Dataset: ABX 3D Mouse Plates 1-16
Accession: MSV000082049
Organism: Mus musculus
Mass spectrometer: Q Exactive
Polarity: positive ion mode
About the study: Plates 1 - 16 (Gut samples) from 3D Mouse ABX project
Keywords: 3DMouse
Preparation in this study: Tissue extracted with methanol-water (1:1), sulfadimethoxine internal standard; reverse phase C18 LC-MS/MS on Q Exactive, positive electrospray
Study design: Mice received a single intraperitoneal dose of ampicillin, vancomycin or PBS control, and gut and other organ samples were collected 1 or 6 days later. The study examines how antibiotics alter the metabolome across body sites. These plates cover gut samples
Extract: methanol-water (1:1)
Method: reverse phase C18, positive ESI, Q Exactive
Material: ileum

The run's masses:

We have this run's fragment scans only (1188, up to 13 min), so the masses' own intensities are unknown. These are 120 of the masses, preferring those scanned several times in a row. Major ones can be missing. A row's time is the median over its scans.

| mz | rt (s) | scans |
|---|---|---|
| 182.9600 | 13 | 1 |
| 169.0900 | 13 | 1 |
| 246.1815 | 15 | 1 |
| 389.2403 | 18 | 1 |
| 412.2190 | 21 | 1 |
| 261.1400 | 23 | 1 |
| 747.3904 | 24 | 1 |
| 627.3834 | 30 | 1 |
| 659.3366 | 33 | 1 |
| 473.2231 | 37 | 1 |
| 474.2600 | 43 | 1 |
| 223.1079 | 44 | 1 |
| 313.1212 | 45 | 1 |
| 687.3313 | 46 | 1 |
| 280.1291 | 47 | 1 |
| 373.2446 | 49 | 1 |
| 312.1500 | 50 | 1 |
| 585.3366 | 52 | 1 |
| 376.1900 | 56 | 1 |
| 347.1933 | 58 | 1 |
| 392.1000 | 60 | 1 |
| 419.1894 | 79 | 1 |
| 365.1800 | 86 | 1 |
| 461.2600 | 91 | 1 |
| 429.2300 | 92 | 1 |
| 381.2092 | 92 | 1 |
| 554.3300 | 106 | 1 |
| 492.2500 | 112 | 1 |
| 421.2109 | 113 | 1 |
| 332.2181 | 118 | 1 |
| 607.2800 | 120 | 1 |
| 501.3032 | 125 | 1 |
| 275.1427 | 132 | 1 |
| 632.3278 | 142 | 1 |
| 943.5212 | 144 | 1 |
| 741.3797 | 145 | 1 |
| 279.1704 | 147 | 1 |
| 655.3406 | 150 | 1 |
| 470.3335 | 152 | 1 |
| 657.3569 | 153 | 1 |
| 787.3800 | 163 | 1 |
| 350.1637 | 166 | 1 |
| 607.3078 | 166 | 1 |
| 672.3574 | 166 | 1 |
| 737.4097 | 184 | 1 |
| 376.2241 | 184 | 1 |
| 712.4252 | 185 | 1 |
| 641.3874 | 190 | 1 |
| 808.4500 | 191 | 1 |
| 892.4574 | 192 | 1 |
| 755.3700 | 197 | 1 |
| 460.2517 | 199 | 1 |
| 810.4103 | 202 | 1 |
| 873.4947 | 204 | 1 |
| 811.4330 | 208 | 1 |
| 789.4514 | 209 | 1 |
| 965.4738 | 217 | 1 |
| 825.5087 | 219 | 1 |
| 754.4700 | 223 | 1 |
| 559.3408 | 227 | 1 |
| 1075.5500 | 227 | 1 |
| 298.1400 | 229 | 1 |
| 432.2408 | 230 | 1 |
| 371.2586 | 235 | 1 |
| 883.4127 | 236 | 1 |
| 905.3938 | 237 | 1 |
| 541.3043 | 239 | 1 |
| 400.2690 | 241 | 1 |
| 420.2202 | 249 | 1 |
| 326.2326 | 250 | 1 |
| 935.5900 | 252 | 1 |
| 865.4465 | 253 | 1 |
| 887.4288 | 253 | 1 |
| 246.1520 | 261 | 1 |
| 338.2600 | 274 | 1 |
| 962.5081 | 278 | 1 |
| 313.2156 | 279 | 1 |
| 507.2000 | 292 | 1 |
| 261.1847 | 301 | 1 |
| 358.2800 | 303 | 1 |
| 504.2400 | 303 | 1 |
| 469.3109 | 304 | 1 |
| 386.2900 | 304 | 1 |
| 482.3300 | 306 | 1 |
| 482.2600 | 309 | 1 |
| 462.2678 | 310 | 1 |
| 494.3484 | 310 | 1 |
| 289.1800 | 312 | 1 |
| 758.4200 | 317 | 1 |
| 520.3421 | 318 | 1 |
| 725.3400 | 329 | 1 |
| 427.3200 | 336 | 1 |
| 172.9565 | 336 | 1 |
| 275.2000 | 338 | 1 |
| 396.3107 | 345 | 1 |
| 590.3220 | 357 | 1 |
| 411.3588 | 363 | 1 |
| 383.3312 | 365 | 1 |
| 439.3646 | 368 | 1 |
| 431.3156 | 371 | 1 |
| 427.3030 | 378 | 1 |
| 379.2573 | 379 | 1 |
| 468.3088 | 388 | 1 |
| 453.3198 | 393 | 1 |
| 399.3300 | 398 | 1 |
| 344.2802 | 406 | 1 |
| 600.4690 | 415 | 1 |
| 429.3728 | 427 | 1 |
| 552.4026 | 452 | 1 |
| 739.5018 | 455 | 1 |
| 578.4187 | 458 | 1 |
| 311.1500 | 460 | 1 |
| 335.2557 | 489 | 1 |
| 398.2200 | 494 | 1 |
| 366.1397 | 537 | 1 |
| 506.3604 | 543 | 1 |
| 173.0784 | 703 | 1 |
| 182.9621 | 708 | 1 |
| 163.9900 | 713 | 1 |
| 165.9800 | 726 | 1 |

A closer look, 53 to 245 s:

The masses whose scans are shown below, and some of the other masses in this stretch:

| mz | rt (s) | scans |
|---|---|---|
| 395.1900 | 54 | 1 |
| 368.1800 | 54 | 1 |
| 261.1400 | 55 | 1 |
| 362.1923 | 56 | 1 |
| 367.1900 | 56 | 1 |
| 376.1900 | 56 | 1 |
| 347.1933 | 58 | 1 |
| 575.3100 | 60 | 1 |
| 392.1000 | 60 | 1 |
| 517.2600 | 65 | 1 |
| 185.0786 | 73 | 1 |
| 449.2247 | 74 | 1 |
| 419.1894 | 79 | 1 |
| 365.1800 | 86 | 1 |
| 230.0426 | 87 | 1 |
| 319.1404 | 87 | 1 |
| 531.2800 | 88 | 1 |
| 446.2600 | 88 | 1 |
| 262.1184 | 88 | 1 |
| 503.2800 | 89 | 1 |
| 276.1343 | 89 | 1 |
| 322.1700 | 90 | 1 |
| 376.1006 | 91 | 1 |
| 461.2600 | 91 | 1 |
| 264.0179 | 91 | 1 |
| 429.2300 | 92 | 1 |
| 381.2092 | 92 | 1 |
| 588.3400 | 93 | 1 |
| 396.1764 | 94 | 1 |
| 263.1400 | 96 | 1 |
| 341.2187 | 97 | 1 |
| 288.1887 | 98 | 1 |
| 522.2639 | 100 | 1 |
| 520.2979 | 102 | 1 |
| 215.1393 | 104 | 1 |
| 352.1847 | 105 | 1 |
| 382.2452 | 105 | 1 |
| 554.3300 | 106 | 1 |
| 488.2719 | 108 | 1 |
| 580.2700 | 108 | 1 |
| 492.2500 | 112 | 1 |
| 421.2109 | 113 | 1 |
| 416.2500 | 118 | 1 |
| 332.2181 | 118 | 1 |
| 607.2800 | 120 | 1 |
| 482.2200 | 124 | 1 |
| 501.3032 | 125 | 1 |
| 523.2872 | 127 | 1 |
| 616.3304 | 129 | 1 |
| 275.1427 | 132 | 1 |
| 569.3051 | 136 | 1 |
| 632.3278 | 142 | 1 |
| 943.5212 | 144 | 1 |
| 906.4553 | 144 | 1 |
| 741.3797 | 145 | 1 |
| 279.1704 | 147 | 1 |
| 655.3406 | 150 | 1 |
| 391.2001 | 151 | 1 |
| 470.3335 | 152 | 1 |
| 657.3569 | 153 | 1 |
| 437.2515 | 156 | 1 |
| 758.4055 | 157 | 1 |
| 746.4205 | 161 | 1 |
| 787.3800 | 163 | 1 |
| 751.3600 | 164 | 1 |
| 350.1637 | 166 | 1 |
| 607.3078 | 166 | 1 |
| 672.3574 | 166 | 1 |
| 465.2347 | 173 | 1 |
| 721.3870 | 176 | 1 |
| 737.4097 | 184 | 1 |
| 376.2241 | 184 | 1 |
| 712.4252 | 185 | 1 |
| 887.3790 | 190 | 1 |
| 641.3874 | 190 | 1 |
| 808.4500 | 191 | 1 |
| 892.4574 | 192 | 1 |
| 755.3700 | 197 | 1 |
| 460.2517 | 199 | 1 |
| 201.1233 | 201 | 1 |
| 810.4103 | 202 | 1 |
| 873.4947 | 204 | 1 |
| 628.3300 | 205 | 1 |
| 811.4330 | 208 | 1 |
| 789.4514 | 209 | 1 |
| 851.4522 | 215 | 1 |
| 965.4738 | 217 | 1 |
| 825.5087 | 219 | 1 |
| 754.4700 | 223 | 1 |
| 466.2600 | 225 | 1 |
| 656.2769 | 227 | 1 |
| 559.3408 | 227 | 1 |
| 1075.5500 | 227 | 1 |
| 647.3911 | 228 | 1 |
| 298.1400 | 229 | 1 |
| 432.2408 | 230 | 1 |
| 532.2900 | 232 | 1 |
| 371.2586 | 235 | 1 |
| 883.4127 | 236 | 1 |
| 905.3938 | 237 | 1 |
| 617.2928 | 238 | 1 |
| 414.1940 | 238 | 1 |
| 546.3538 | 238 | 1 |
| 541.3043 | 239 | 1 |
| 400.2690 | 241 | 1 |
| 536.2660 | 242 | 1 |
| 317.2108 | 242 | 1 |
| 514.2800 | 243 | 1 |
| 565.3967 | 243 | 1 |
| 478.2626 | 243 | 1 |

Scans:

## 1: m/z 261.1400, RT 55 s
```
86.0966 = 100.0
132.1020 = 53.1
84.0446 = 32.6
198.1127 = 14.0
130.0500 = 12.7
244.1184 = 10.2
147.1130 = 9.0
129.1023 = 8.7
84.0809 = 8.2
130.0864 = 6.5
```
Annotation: By mass alone: 147.1130 C6H15N2O2+, 132.1020 C6H14NO2+, 130.0864 C6H12NO2+, 86.0966 C5H12N+, 84.0809 C5H10N+, 84.0446 C4H6NO+. Possible markers: 86.0966 (leucine or isoleucine immonium), 84.0446 (glutamate or glutamine fragment).

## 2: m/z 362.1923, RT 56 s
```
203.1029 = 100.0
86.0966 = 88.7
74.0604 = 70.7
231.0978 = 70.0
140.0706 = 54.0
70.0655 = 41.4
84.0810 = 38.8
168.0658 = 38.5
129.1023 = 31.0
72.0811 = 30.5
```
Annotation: Ion C15H28N3O7+, likely [M+H]+ of C15H27N3O7; structure open. Class: Polypeptides.
Peaks:
231.0978 C9H15N2O5+
203.1029 C8H15N2O4+
168.0658 C8H10NO3+
140.0706 C7H10NO2+
86.0966 C5H12N+
84.0810 C5H10N+
74.0604 C3H8NO+
72.0811 C4H10N+
70.0655 C4H8N+
Candidates for C15H27N3O7 [M+H]+, with the chance of each:
Thr-Glu-Leu, CC(C)CC(NC(=O)C(CCC(=O)O)NC(=O)C(N)C(C)O)C(=O)O: 0.25
Thr-Glu-Ile, CCC(C)C(NC(=O)C(CCC(=O)O)NC(=O)C(N)C(C)O)C(=O)O: 0.09
none of these: 0.66

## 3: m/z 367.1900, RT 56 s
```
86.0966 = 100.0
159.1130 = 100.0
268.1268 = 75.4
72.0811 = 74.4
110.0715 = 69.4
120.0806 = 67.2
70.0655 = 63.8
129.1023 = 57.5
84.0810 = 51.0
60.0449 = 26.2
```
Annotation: By mass alone: 159.1130 C7H15N2O2+, 120.0806 C8H10N+, 110.0715 C5H8N3+, 86.0966 C5H12N+, 84.0810 C5H10N+, 72.0811 C4H10N+, 70.0655 C4H8N+, 60.0449 C2H6NO+. Possible markers: 120.0806 (phenylalanine immonium), 110.0715 (histidine immonium), 86.0966 (leucine or isoleucine immonium).

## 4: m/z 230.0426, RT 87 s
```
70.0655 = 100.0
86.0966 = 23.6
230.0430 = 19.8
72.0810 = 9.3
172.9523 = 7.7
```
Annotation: Probably not a sample metabolite as such: iron adduct ion, FeC9H18OS+. A better scan would help confirm this.

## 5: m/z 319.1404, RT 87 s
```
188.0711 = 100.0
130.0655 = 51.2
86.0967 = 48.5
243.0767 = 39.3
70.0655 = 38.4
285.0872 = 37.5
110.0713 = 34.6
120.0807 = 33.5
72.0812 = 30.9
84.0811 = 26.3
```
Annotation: [M+H]+ of C15H18N4O4; probably Asn-Trp, NC(=O)CC(N)C(=O)NC(Cc1c[nH]c2ccccc12)C(=O)O or a near isomer. Class: Carboxylic acids and derivatives.
Peaks:
243.0767 C13H11N2O3+ (C2H8N2O lost)
188.0711 C11H10NO2+
130.0655 C9H8N+
120.0807 C8H10N+
110.0713 C5H8N3+
86.0967 C5H12N+
84.0811 C5H10N+
72.0812 C4H10N+
70.0655 C4H8N+

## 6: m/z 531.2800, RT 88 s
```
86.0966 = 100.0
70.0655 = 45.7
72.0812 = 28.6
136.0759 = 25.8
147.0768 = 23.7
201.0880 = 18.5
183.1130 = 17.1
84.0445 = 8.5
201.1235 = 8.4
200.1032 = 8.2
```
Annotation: By mass alone: 147.0768 C5H11N2O3+, 136.0759 C8H10NO+, 86.0966 C5H12N+, 84.0445 C4H6NO+, 72.0812 C4H10N+, 70.0655 C4H8N+. Possible markers: 136.0759 (tyrosine immonium), 86.0966 (leucine or isoleucine immonium), 70.0655 (proline immonium).

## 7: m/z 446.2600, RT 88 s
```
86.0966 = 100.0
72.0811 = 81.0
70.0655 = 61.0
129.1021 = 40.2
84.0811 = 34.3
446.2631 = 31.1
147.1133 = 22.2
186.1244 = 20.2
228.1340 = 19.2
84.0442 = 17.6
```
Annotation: Ion C19H36N5O7+, likely [M+H]+ of C19H35N5O7; structure open. A better scan would help confirm this.
Peaks:
446.2631 C19H36N5O7+ precursor
228.1340 C10H18N3O3+
186.1244 C8H16N3O2+
147.1133 C6H15N2O2+
86.0966 C5H12N+
84.0811 C5H10N+
84.0442 C4H6NO+
72.0811 C4H10N+
70.0655 C4H8N+
Candidates for C19H35N5O7 [M+H]+, with the chance of each:
CC(C)CC(NC(=O)C(CO)NC(=O)C(CCC(N)=O)NC(=O)C(N)C(C)C)C(=O)O (in silico): 0.08
CCC(C)C(NC(=O)C(CO)NC(=O)C(CCC(N)=O)NC(=O)C(N)C(C)C)C(=O)O (in silico): 0.04
none of these: 0.88

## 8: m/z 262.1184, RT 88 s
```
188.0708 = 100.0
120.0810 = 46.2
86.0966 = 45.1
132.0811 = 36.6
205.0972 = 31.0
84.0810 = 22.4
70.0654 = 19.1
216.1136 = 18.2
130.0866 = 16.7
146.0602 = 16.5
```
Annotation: [M+H]+ of C13H15N3O3; probably Glycyl-tryptophan, NCC(=O)NC(Cc1c[nH]c2ccccc12)C(=O)O or a near isomer. Class: Carboxylic acids and derivatives.
Peaks:
216.1136 C12H14N3O+ (CH2O2 lost)
205.0972 C11H13N2O2+ (C2H3NO lost)
188.0708 C11H10NO2+ (C2H6N2O lost)
146.0602 C9H8NO+
132.0811 C9H10N+
130.0866 C6H12NO2+
120.0810 C8H10N+
86.0966 C5H12N+
84.0810 C5H10N+
70.0654 C4H8N+

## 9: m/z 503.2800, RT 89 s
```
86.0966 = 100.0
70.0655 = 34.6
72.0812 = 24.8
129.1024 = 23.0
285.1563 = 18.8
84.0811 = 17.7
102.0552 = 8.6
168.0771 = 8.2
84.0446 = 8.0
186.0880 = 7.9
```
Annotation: By mass alone: 102.0552 C4H8NO2+, 86.0966 C5H12N+, 84.0811 C5H10N+, 84.0446 C4H6NO+, 72.0812 C4H10N+, 70.0655 C4H8N+. Possible markers: 86.0966 (leucine or isoleucine immonium), 84.0811 (lysine or pipecolate immonium), 70.0655 (proline immonium).

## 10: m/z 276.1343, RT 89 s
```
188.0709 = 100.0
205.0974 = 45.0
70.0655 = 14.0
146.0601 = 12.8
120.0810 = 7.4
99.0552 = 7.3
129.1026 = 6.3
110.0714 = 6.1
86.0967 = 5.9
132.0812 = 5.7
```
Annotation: [M+H]+ of C14H17N3O3; probably Alanyl-tryptophan, CC(N)C(=O)NC(Cc1c[nH]c2ccccc12)C(=O)O or a near isomer. Class: Carboxylic acids and derivatives.
Peaks:
205.0974 C11H13N2O2+ (C3H5NO lost)
188.0709 C11H10NO2+ (C3H8N2O lost)
146.0601 C9H8NO+
132.0812 C9H10N+
120.0810 C8H10N+
110.0714 C5H8N3+
99.0552 C4H7N2O+
86.0967 C5H12N+
70.0655 C4H8N+

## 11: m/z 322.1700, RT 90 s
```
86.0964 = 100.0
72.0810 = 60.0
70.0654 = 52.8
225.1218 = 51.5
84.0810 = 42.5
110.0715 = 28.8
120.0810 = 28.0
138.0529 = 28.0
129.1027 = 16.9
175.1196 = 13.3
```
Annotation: By mass alone: 120.0810 C8H10N+, 110.0715 C5H8N3+, 86.0964 C5H12N+, 84.0810 C5H10N+, 72.0810 C4H10N+, 70.0654 C4H8N+. Possible markers: 120.0810 (phenylalanine immonium), 110.0715 (histidine immonium), 86.0964 (leucine or isoleucine immonium).

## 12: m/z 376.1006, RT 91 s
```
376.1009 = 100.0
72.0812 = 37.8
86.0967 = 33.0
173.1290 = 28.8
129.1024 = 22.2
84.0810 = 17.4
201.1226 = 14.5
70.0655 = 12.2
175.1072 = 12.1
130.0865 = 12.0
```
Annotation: By mass alone: 173.1290 C8H17N2O2+, 130.0865 C6H12NO2+, 86.0967 C5H12N+, 84.0810 C5H10N+, 72.0812 C4H10N+, 70.0655 C4H8N+. Possible markers: 86.0967 (leucine or isoleucine immonium), 84.0810 (lysine or pipecolate immonium), 70.0655 (proline immonium).

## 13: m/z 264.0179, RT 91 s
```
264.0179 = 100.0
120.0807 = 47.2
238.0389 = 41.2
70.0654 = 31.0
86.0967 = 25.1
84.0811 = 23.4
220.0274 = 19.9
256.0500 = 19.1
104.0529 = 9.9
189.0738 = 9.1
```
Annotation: Precursor loses CO2 to 220.0274. By mass alone: 70.0654 C4H8N+. Possible markers: 70.0654 (proline immonium).

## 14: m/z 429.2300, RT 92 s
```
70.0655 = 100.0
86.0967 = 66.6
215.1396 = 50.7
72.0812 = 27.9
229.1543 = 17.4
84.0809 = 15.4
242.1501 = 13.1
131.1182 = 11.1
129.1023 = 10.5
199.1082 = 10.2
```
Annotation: Ion formula probably C17H34N4NaO7+. This ion alone may not settle the call.
Peaks:
242.1501 C11H20N3O3+
229.1543 C11H21N2O3+
215.1396 C10H19N2O3+
199.1082 C9H15N2O3+
131.1182 C6H15N2O+
86.0967 C5H12N+
84.0809 C5H10N+
72.0812 C4H10N+
70.0655 C4H8N+

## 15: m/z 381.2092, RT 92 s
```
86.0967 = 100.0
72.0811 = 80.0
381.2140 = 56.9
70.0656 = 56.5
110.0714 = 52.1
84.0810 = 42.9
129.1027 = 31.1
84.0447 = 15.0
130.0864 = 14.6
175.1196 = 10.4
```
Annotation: By mass alone: 130.0864 C6H12NO2+, 110.0714 C5H8N3+, 86.0967 C5H12N+, 84.0810 C5H10N+, 84.0447 C4H6NO+, 72.0811 C4H10N+, 70.0656 C4H8N+. Possible markers: 110.0714 (histidine immonium), 86.0967 (leucine or isoleucine immonium), 84.0810 (lysine or pipecolate immonium).

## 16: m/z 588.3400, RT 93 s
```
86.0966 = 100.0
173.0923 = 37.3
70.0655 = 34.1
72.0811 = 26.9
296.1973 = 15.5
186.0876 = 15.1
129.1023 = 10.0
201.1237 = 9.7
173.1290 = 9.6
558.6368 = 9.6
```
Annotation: By mass alone: 173.1290 C8H17N2O2+, 173.0923 C7H13N2O3+, 86.0966 C5H12N+, 72.0811 C4H10N+, 70.0655 C4H8N+. Possible markers: 86.0966 (leucine or isoleucine immonium), 70.0655 (proline immonium).

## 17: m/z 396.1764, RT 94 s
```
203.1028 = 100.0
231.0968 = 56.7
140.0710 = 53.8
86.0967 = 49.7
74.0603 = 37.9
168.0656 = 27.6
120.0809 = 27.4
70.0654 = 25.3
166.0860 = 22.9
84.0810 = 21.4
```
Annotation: Tentatively Thr-Glu-Phe, CC(O)C(N)C(=O)NC(CCC(=O)O)C(=O)NC(Cc1ccccc1)C(=O)O or a related isomer (C18H25N3O7, [M+H]+). Class: Carboxylic acids and derivatives.
Peaks:
231.0968 C9H15N2O5+
203.1028 C8H15N2O4+
168.0656 C8H10NO3+
166.0860 C9H12NO2+
140.0710 C7H10NO2+
120.0809 C8H10N+
86.0967 C5H12N+
84.0810 C5H10N+
74.0603 C3H8NO+
70.0654 C4H8N+

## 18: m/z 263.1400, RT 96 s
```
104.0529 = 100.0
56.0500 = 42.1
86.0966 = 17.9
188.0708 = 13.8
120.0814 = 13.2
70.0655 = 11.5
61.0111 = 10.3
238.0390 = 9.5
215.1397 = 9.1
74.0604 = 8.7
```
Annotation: Ion formula C14H19N2O3+; adduct and structure open. A better scan would help confirm this. Much of the strong signal is not assigned to this ion.

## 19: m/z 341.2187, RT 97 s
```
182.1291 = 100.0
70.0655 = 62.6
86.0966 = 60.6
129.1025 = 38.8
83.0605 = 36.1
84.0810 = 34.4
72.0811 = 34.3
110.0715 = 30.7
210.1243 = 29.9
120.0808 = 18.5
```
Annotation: Ion formula probably C16H29N4O4+. This ion alone may not settle the call.
Peaks:
210.1243 C10H16N3O2+
182.1291 C9H16N3O+
120.0808 C8H10N+
110.0715 C5H8N3+
86.0966 C5H12N+
84.0810 C5H10N+
83.0605 C4H7N2+
72.0811 C4H10N+
70.0655 C4H8N+

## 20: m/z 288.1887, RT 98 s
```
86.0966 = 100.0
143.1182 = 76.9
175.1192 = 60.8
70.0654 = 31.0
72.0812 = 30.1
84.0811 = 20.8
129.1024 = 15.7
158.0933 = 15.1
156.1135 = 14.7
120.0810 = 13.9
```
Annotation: By mass alone: 86.0966 C5H12N+, 84.0811 C5H10N+, 72.0812 C4H10N+, 70.0654 C4H8N+. Possible markers: 86.0966 (leucine or isoleucine immonium), 84.0811 (lysine or pipecolate immonium), 70.0654 (proline immonium).

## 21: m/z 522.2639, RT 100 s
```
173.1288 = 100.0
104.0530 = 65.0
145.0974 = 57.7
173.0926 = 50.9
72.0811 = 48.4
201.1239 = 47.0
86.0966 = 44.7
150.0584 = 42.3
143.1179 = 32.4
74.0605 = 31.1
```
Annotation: By mass alone: 173.1288 C8H17N2O2+, 173.0926 C7H13N2O3+, 145.0974 C6H13N2O2+, 86.0966 C5H12N+, 74.0605 C3H8NO+, 72.0811 C4H10N+. Possible markers: 86.0966 (leucine or isoleucine immonium). Tentative formulas, best first: C26H40N3O6S+, score 0.29.

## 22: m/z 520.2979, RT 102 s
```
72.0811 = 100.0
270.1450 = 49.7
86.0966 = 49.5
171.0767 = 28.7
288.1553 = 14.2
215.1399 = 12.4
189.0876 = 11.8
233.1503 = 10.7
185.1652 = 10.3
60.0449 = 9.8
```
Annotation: Tentatively Seryl-Threonyl-Valyl-Leucyl-Threonine, CC(C)CC(NC(=O)C(NC(=O)C(NC(=O)C(N)CO)C(C)O)C(C)C)C(=O)NC(C(=O)O)C(C)O or a related isomer (C22H41N5O9, [M+H]+). Class: Carboxylic acids and derivatives.
Peaks:
288.1553 C12H22N3O5+
270.1450 C12H20N3O4+
233.1503 C10H21N2O4+
215.1399 C10H19N2O3+
189.0876 C7H13N2O4+
185.1652 C10H21N2O+
171.0767 C7H11N2O3+
86.0966 C5H12N+
72.0811 C4H10N+
60.0449 C2H6NO+

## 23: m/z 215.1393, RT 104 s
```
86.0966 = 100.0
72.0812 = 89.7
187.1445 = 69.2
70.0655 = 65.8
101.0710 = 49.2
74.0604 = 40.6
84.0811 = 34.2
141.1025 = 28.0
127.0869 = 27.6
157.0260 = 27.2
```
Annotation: Ion C10H19N2O3+, likely [M+H]+ of C10H18N2O3; structure open.
Peaks:
187.1445 C9H19N2O2+ (CO lost)
141.1025 C7H13N2O+ (C3H6O2 lost)
127.0869 C6H11N2O+ (C4H8O2 lost)
101.0710 C4H9N2O+
86.0966 C5H12N+
84.0811 C5H10N+
74.0604 C3H8NO+
72.0812 C4H10N+
70.0655 C4H8N+
Candidates for C10H18N2O3 [M+H]+, with the chance of each:
CC(C)CC1NC(=O)C(C(C)O)NC1=O: 0.12
3-butan-2-yl-6-(1-hydroxyethyl)piperazine-2,5-dione, CCC(C)C1NC(=O)C(C(C)O)NC1=O (in silico): 0.05
none of these: 0.83

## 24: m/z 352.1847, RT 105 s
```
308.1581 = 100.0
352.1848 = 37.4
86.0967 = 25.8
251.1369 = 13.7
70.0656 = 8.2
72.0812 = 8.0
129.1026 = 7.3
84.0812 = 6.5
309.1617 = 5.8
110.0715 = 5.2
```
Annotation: Ion formula probably C15H27N3NaO5+.
Peaks:
352.1848 C15H27N3NaO5+ precursor
308.1581 C13H23N3NaO4+ (C2H4O lost)
251.1369 C11H20N2NaO3+
110.0715 C5H8N3+
86.0967 C5H12N+
84.0812 C5H10N+
72.0812 C4H10N+
70.0656 C4H8N+

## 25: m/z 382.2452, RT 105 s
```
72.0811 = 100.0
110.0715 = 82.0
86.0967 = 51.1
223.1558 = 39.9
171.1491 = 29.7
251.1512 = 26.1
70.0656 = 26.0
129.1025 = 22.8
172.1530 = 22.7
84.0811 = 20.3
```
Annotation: Tentatively CCC(C)C(NC(=O)C(Cc1cnc[nH]1)NC(=O)C(N)CC(C)C)C(=O)O or a related isomer (C18H31N5O4, [M+H]+). Class: Polypeptides.
Peaks:
251.1512 C12H19N4O2+
223.1558 C11H19N4O+
171.1491 C9H19N2O+
110.0715 C5H8N3+
86.0967 C5H12N+
84.0811 C5H10N+
72.0811 C4H10N+
70.0656 C4H8N+

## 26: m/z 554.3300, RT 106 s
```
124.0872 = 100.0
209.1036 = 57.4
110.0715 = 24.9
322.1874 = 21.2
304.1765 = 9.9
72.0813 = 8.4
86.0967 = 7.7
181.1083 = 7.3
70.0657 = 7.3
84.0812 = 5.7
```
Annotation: Ion C25H44N7O7+, likely [M+H]+ of C25H43N7O7; structure open.
Peaks:
209.1036 C9H13N4O2+
124.0872 C6H10N3+
110.0715 C5H8N3+
86.0967 C5H12N+
84.0812 C5H10N+
72.0813 C4H10N+
70.0657 C4H8N+

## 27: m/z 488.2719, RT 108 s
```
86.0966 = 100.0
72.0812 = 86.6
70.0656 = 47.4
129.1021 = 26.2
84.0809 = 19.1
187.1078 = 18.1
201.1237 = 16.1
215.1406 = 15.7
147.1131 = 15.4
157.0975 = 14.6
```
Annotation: Ion formula probably C21H38N5O8+.
Peaks:
201.1237 C9H17N2O3+
187.1078 C8H15N2O3+
157.0975 C7H13N2O2+
147.1131 C6H15N2O2+
86.0966 C5H12N+
84.0809 C5H10N+
72.0812 C4H10N+
70.0656 C4H8N+

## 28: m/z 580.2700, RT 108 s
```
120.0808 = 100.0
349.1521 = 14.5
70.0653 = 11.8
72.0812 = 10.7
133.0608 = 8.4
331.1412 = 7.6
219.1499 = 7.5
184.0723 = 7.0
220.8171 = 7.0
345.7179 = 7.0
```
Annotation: By mass alone: 120.0808 C8H10N+, 72.0812 C4H10N+, 70.0653 C4H8N+. Possible markers: 120.0808 (phenylalanine immonium).

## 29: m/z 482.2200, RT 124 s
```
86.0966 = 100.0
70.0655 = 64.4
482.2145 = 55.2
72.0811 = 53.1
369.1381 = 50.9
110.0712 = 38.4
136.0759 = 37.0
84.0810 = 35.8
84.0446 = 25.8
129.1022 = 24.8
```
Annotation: By mass alone: 136.0759 C8H10NO+, 110.0712 C5H8N3+, 86.0966 C5H12N+, 84.0810 C5H10N+, 84.0446 C4H6NO+, 72.0811 C4H10N+, 70.0655 C4H8N+. Possible markers: 136.0759 (tyrosine immonium), 110.0712 (histidine immonium), 86.0966 (leucine or isoleucine immonium).

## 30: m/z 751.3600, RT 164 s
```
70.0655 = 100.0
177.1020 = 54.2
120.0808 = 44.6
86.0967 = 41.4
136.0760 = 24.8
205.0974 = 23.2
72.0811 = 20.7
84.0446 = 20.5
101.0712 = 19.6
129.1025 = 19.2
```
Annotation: By mass alone: 136.0760 C8H10NO+, 120.0808 C8H10N+, 101.0712 C4H9N2O+, 86.0967 C5H12N+, 84.0446 C4H6NO+, 72.0811 C4H10N+, 70.0655 C4H8N+. Possible markers: 136.0760 (tyrosine immonium), 120.0808 (phenylalanine immonium), 86.0967 (leucine or isoleucine immonium).

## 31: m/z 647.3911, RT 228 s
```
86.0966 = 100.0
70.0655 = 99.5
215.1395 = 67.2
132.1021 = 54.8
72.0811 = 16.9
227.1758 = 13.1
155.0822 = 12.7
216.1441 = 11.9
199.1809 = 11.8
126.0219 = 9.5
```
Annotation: By mass alone: 155.0822 C7H11N2O2+, 132.1021 C6H14NO2+, 86.0966 C5H12N+, 72.0811 C4H10N+, 70.0655 C4H8N+. Possible markers: 86.0966 (leucine or isoleucine immonium), 70.0655 (proline immonium). Tentative formulas, best first: C35H55N2O9+, score 0.14.

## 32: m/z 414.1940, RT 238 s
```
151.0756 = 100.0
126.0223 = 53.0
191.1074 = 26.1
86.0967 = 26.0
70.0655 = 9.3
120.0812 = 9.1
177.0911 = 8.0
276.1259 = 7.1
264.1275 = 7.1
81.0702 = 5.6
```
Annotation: Ion C20H32NO6S+, likely [M+H]+ of C20H31NO6S; structure open. Class: Benzopyrans.
Peaks:
276.1259 C12H22NO4S+
264.1275 C11H22NO4S+
191.1074 C12H15O2+
177.0911 C11H13O2+
151.0756 C9H11O2+
126.0223 C2H8NO3S+
120.0812 C8H10N+
86.0967 C5H12N+
81.0702 C6H9+
70.0655 C4H8N+
Candidates for C20H31NO6S [M+H]+, with the chance of each:
Cc1c(O)cc2c(c1C)OC(C)(CCCC(C)C(=O)NCCS(=O)(=O)O)CC2 (in silico): 0.21
none of these: 0.79

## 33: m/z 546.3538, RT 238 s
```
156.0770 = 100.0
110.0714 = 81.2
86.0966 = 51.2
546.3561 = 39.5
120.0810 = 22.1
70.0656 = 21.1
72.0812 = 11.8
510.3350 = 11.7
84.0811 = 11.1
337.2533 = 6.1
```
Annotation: Level 3: C30H47N3O6 | [M+H]+ | His-CA or isomer | C(Cc1c[nH]cn1)(NC(=O)CCC(C)C1CCC2C3C(O)CC4CC(O)CCC4(C)C3CC(O)C12C)C(=O)O.
Peaks:
546.3561 C30H48N3O6+ precursor
510.3350 C30H44N3O4+ (2 H2O lost)
337.2533 C24H33O+
156.0770 C6H10N3O2+
120.0810 C8H10N+
110.0714 C5H8N3+
86.0966 C5H12N+
72.0812 C4H10N+
70.0656 C4H8N+

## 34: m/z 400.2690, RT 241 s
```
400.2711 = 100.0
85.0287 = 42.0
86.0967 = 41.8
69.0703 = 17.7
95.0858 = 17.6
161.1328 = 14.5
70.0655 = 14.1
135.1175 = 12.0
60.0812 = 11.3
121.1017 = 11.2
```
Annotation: Lipid: CAR 14:2;O2 (C21H37NO6, [M+H]+).
Peaks:
400.2711 C21H38NO6+ precursor
161.1328 C12H17+
135.1175 C10H15+
121.1017 C9H13+
95.0858 C7H11+
86.0967 C5H12N+
85.0287 C4H5O2+
70.0655 C4H8N+
69.0703 C5H9+
60.0812 C3H10N+

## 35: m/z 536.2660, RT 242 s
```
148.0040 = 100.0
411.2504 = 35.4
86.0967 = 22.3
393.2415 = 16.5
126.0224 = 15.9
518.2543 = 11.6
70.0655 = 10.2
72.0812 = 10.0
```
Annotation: Ion C26H43NNaO7S+, likely [M+Na]+ of C26H43NO7S; structure open. Class: Steroids and steroid derivatives.
Peaks:
518.2543 C26H41NNaO6S+ (H2O lost)
411.2504 C24H36NaO4+
126.0224 C2H8NO3S+
86.0967 C5H12N+
72.0812 C4H10N+
70.0655 C4H8N+
Candidates for C26H43NO7S [M+Na]+, with the chance of each:
7-oxo-taurodeoxycholate, CC(CCC(=O)NCCS(=O)(=O)O)C1CCC2C3C(=O)CC4CC(O)CCC4(C)C3CC(O)C12C: 0.10
none of these: 0.90

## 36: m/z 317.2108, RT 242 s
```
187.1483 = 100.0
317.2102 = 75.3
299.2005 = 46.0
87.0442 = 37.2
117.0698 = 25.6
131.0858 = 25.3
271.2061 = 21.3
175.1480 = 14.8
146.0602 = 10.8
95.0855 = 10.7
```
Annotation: Ion formula probably C20H29O3+.
Peaks:
317.2102 C20H29O3+ precursor
299.2005 C20H27O2+ (H2O lost)
271.2061 C19H27O+ (CH2O2 lost)
187.1483 C14H19+
175.1480 C13H19+
131.0858 C10H11+
117.0698 C9H9+
95.0855 C7H11+
87.0442 C4H7O2+

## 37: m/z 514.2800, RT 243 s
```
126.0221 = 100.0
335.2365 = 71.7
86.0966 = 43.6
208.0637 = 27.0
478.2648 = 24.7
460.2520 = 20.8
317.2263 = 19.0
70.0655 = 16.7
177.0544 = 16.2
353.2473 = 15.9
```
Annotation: Ion C26H44NO7S+, likely [M+H]+ of C26H43NO7S; structure open. Class: Steroids and steroid derivatives.
Peaks:
478.2648 C26H40NO5S+ (2 H2O lost)
460.2520 C26H38NO4S+ (3 H2O lost)
353.2473 C24H33O2+
335.2365 C24H31O+
317.2263 C24H29+
208.0637 C7H14NO4S+
177.0544 C10H9O3+
126.0221 C2H8NO3S+
86.0966 C5H12N+
70.0655 C4H8N+
Candidates for C26H43NO7S [M+H]+, with the chance of each:
7-oxo-taurodeoxycholate, CC(CCC(=O)NCCS(=O)(=O)O)C1CCC2C3C(=O)CC4CC(O)CCC4(C)C3CC(O)C12C: 0.18
CC(CCC(=O)NCCS(=O)(=O)O)C1CCC2C3C(=O)C(O)C4CC(O)CCC4(C)C3CCC12C (in silico): 0.04
CC(CCC(=O)NCCS(=O)(=O)O)C1CC(O)C2=C3CCC4CC(O)CCC4(C)C3CC(O)C21C (in silico): 0.03
none of these: 0.75

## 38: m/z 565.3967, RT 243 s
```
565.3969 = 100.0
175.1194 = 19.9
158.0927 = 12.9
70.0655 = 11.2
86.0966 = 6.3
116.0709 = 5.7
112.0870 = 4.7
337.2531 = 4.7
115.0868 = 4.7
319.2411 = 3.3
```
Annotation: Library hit: Arg-CA; C30H52N4O6; [M+H]+; CC(CCC(=O)NC(CCCNC(=N)N)C(=O)O)C1CCC2C3C(O)CC4CC(O)CCC4(C)C3CC(O)C12C.
Peaks:
565.3969 C30H53N4O6+ precursor
175.1194 C6H15N4O2+ (*NC(CCCNC(=N)N)C(=O)O)
158.0927 C6H12N3O2+ (*C(CCCNC(=N)N)C(=O)O)
116.0709 C5H10NO2+
115.0868 C5H11N2O+
112.0870 C5H10N3+
70.0655 C4H8N+

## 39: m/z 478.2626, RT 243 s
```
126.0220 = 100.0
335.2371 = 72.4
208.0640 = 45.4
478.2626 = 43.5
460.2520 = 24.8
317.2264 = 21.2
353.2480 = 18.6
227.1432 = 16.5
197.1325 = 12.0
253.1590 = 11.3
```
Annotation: Ion formula C26H40NO5S+; adduct and structure open. Class: Steroids and steroid derivatives.
Peaks:
478.2626 C26H40NO5S+ precursor
460.2520 C26H38NO4S+ (H2O lost)
353.2480 C24H33O2+
335.2371 C24H31O+
317.2264 C24H29+
253.1590 C18H21O+
227.1432 C16H19O+
208.0640 C7H14NO4S+
197.1325 C15H17+
126.0220 C2H8NO3S+

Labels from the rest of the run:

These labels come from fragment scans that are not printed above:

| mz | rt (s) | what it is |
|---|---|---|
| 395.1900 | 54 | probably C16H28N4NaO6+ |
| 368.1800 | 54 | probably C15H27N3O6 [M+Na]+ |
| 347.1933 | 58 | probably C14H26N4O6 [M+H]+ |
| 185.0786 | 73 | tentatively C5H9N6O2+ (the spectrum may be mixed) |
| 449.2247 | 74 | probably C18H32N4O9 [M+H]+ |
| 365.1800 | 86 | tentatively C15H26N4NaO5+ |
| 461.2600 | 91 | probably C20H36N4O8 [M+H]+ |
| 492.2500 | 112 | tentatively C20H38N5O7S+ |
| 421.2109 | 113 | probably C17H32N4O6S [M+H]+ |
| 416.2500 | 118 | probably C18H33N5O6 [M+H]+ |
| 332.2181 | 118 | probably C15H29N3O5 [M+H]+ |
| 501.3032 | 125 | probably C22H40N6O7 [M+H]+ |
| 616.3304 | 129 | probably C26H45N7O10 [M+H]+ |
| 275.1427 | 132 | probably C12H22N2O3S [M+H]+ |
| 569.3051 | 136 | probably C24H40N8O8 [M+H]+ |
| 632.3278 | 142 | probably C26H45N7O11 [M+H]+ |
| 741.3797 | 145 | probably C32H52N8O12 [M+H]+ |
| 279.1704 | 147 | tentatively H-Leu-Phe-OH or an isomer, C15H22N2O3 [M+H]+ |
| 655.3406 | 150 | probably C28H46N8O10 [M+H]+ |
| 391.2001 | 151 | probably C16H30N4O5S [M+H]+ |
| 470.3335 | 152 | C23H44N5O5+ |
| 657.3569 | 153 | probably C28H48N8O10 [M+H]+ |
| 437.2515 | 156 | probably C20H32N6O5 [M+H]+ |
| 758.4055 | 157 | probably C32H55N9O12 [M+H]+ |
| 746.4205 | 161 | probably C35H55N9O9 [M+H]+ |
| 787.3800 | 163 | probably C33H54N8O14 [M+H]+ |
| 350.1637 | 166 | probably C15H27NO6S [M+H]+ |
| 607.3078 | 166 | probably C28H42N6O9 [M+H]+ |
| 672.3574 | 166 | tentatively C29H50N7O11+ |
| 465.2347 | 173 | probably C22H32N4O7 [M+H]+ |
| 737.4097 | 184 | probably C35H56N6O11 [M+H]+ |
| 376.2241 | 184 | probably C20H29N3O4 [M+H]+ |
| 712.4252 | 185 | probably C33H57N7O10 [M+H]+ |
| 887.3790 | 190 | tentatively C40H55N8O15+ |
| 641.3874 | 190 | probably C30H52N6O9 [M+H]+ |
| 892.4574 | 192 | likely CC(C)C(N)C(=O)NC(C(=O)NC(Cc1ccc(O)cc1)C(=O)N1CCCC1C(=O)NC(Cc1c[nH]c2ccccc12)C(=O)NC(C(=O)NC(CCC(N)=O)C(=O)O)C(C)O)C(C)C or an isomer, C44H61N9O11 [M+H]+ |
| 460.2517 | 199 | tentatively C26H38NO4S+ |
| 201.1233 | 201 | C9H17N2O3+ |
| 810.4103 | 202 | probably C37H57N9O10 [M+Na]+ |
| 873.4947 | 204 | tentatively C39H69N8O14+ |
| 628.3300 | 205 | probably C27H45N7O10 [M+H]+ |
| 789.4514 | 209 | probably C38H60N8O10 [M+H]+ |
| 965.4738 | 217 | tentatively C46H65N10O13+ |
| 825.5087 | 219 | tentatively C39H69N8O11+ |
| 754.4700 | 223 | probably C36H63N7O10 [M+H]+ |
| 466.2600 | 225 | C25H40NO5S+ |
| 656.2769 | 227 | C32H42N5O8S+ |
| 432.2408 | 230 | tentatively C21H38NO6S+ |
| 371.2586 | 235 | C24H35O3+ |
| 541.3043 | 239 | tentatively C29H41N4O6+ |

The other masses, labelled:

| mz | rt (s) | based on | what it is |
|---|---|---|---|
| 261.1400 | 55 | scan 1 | unknown |
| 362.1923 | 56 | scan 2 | probably C15H27N3O7 [M+H]+ |
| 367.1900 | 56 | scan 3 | unknown |
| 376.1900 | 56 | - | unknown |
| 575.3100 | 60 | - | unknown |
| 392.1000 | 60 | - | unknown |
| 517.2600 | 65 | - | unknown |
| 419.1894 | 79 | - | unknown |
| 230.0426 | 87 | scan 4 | probably an iron adduct ion |
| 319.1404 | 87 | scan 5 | likely Asn-Trp or an isomer, C15H18N4O4 [M+H]+ |
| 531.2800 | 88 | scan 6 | unknown |
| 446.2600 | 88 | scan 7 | probably C19H35N5O7 [M+H]+ |
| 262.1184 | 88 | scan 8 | likely Glycyl-tryptophan or an isomer, C13H15N3O3 [M+H]+ |
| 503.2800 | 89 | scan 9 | unknown |
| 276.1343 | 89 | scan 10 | likely Alanyl-tryptophan or an isomer, C14H17N3O3 [M+H]+ |
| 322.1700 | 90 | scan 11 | unknown |
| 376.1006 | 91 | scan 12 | unknown |
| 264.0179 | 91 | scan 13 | unknown |
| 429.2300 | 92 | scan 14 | tentatively C17H34N4NaO7+ |
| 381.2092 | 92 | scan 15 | unknown |
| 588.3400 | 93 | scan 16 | unknown |
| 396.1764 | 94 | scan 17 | tentatively Thr-Glu-Phe or an isomer, C18H25N3O7 [M+H]+ |
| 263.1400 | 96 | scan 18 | probably C14H19N2O3+ (the spectrum may be mixed) |
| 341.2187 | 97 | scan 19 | tentatively C16H29N4O4+ |
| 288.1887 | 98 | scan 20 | unknown |
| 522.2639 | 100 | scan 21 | unknown |
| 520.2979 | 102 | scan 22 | tentatively Seryl-Threonyl-Valyl-Leucyl-Threonine or an isomer, C22H41N5O9 [M+H]+ |
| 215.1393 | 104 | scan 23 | probably C10H18N2O3 [M+H]+ |
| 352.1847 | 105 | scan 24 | tentatively C15H27N3NaO5+ |
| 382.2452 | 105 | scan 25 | tentatively CCC(C)C(NC(=O)C(Cc1cnc[nH]1)NC(=O)C(N)CC(C)C)C(=O)O or an isomer, C18H31N5O4 [M+H]+ |
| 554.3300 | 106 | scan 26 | probably C25H43N7O7 [M+H]+ |
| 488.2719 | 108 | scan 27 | tentatively C21H38N5O8+ |
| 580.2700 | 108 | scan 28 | unknown |
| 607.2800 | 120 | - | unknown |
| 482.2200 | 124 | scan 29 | unknown |
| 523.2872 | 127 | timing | probably [M+Na]+ of the molecule that gives 501.3032 (C22H40N6O7) |
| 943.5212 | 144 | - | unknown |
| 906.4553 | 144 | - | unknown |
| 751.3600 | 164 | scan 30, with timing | probably [M+H-2H2O]+ of the molecule that gives 787.3800 (C33H54N8O14) |
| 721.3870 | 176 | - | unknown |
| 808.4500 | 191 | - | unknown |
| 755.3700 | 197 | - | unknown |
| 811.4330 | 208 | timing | probably [M+Na]+ of the molecule that gives 789.4514 (C38H60N8O10) |
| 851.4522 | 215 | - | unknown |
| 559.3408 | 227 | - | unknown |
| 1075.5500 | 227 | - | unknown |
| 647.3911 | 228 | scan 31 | unknown |
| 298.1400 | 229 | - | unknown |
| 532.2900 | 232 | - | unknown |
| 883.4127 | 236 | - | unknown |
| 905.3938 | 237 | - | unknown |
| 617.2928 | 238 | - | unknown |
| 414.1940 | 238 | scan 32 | probably C20H31NO6S [M+H]+ |
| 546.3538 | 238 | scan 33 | tentatively His-CA or an isomer, C30H47N3O6 [M+H]+ |
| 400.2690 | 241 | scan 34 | CAR 14:2;O2, C21H37NO6 [M+H]+ |
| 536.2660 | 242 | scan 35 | probably C26H43NO7S [M+Na]+ |
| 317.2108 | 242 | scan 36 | tentatively C20H29O3+ |
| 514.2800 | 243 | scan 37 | probably C26H43NO7S [M+H]+ |
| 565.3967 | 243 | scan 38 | putatively Arg-CA, C30H52N4O6 [M+H]+ |
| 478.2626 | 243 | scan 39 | C26H40NO5S+ |

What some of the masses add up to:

- At 125 s, 2 masses probably come from one molecule, C22H40N6O7: 501.3032 [M+H]+ and 523.2872 [M+Na]+.
- At 163 s, 2 masses probably come from one molecule, C33H54N8O14: 787.3800 [M+H]+ and 751.3600 [M+H-2H2O]+.
- At 209 s, 2 masses probably come from one molecule, C38H60N8O10: 789.4514 [M+H]+ and 811.4330 [M+Na]+.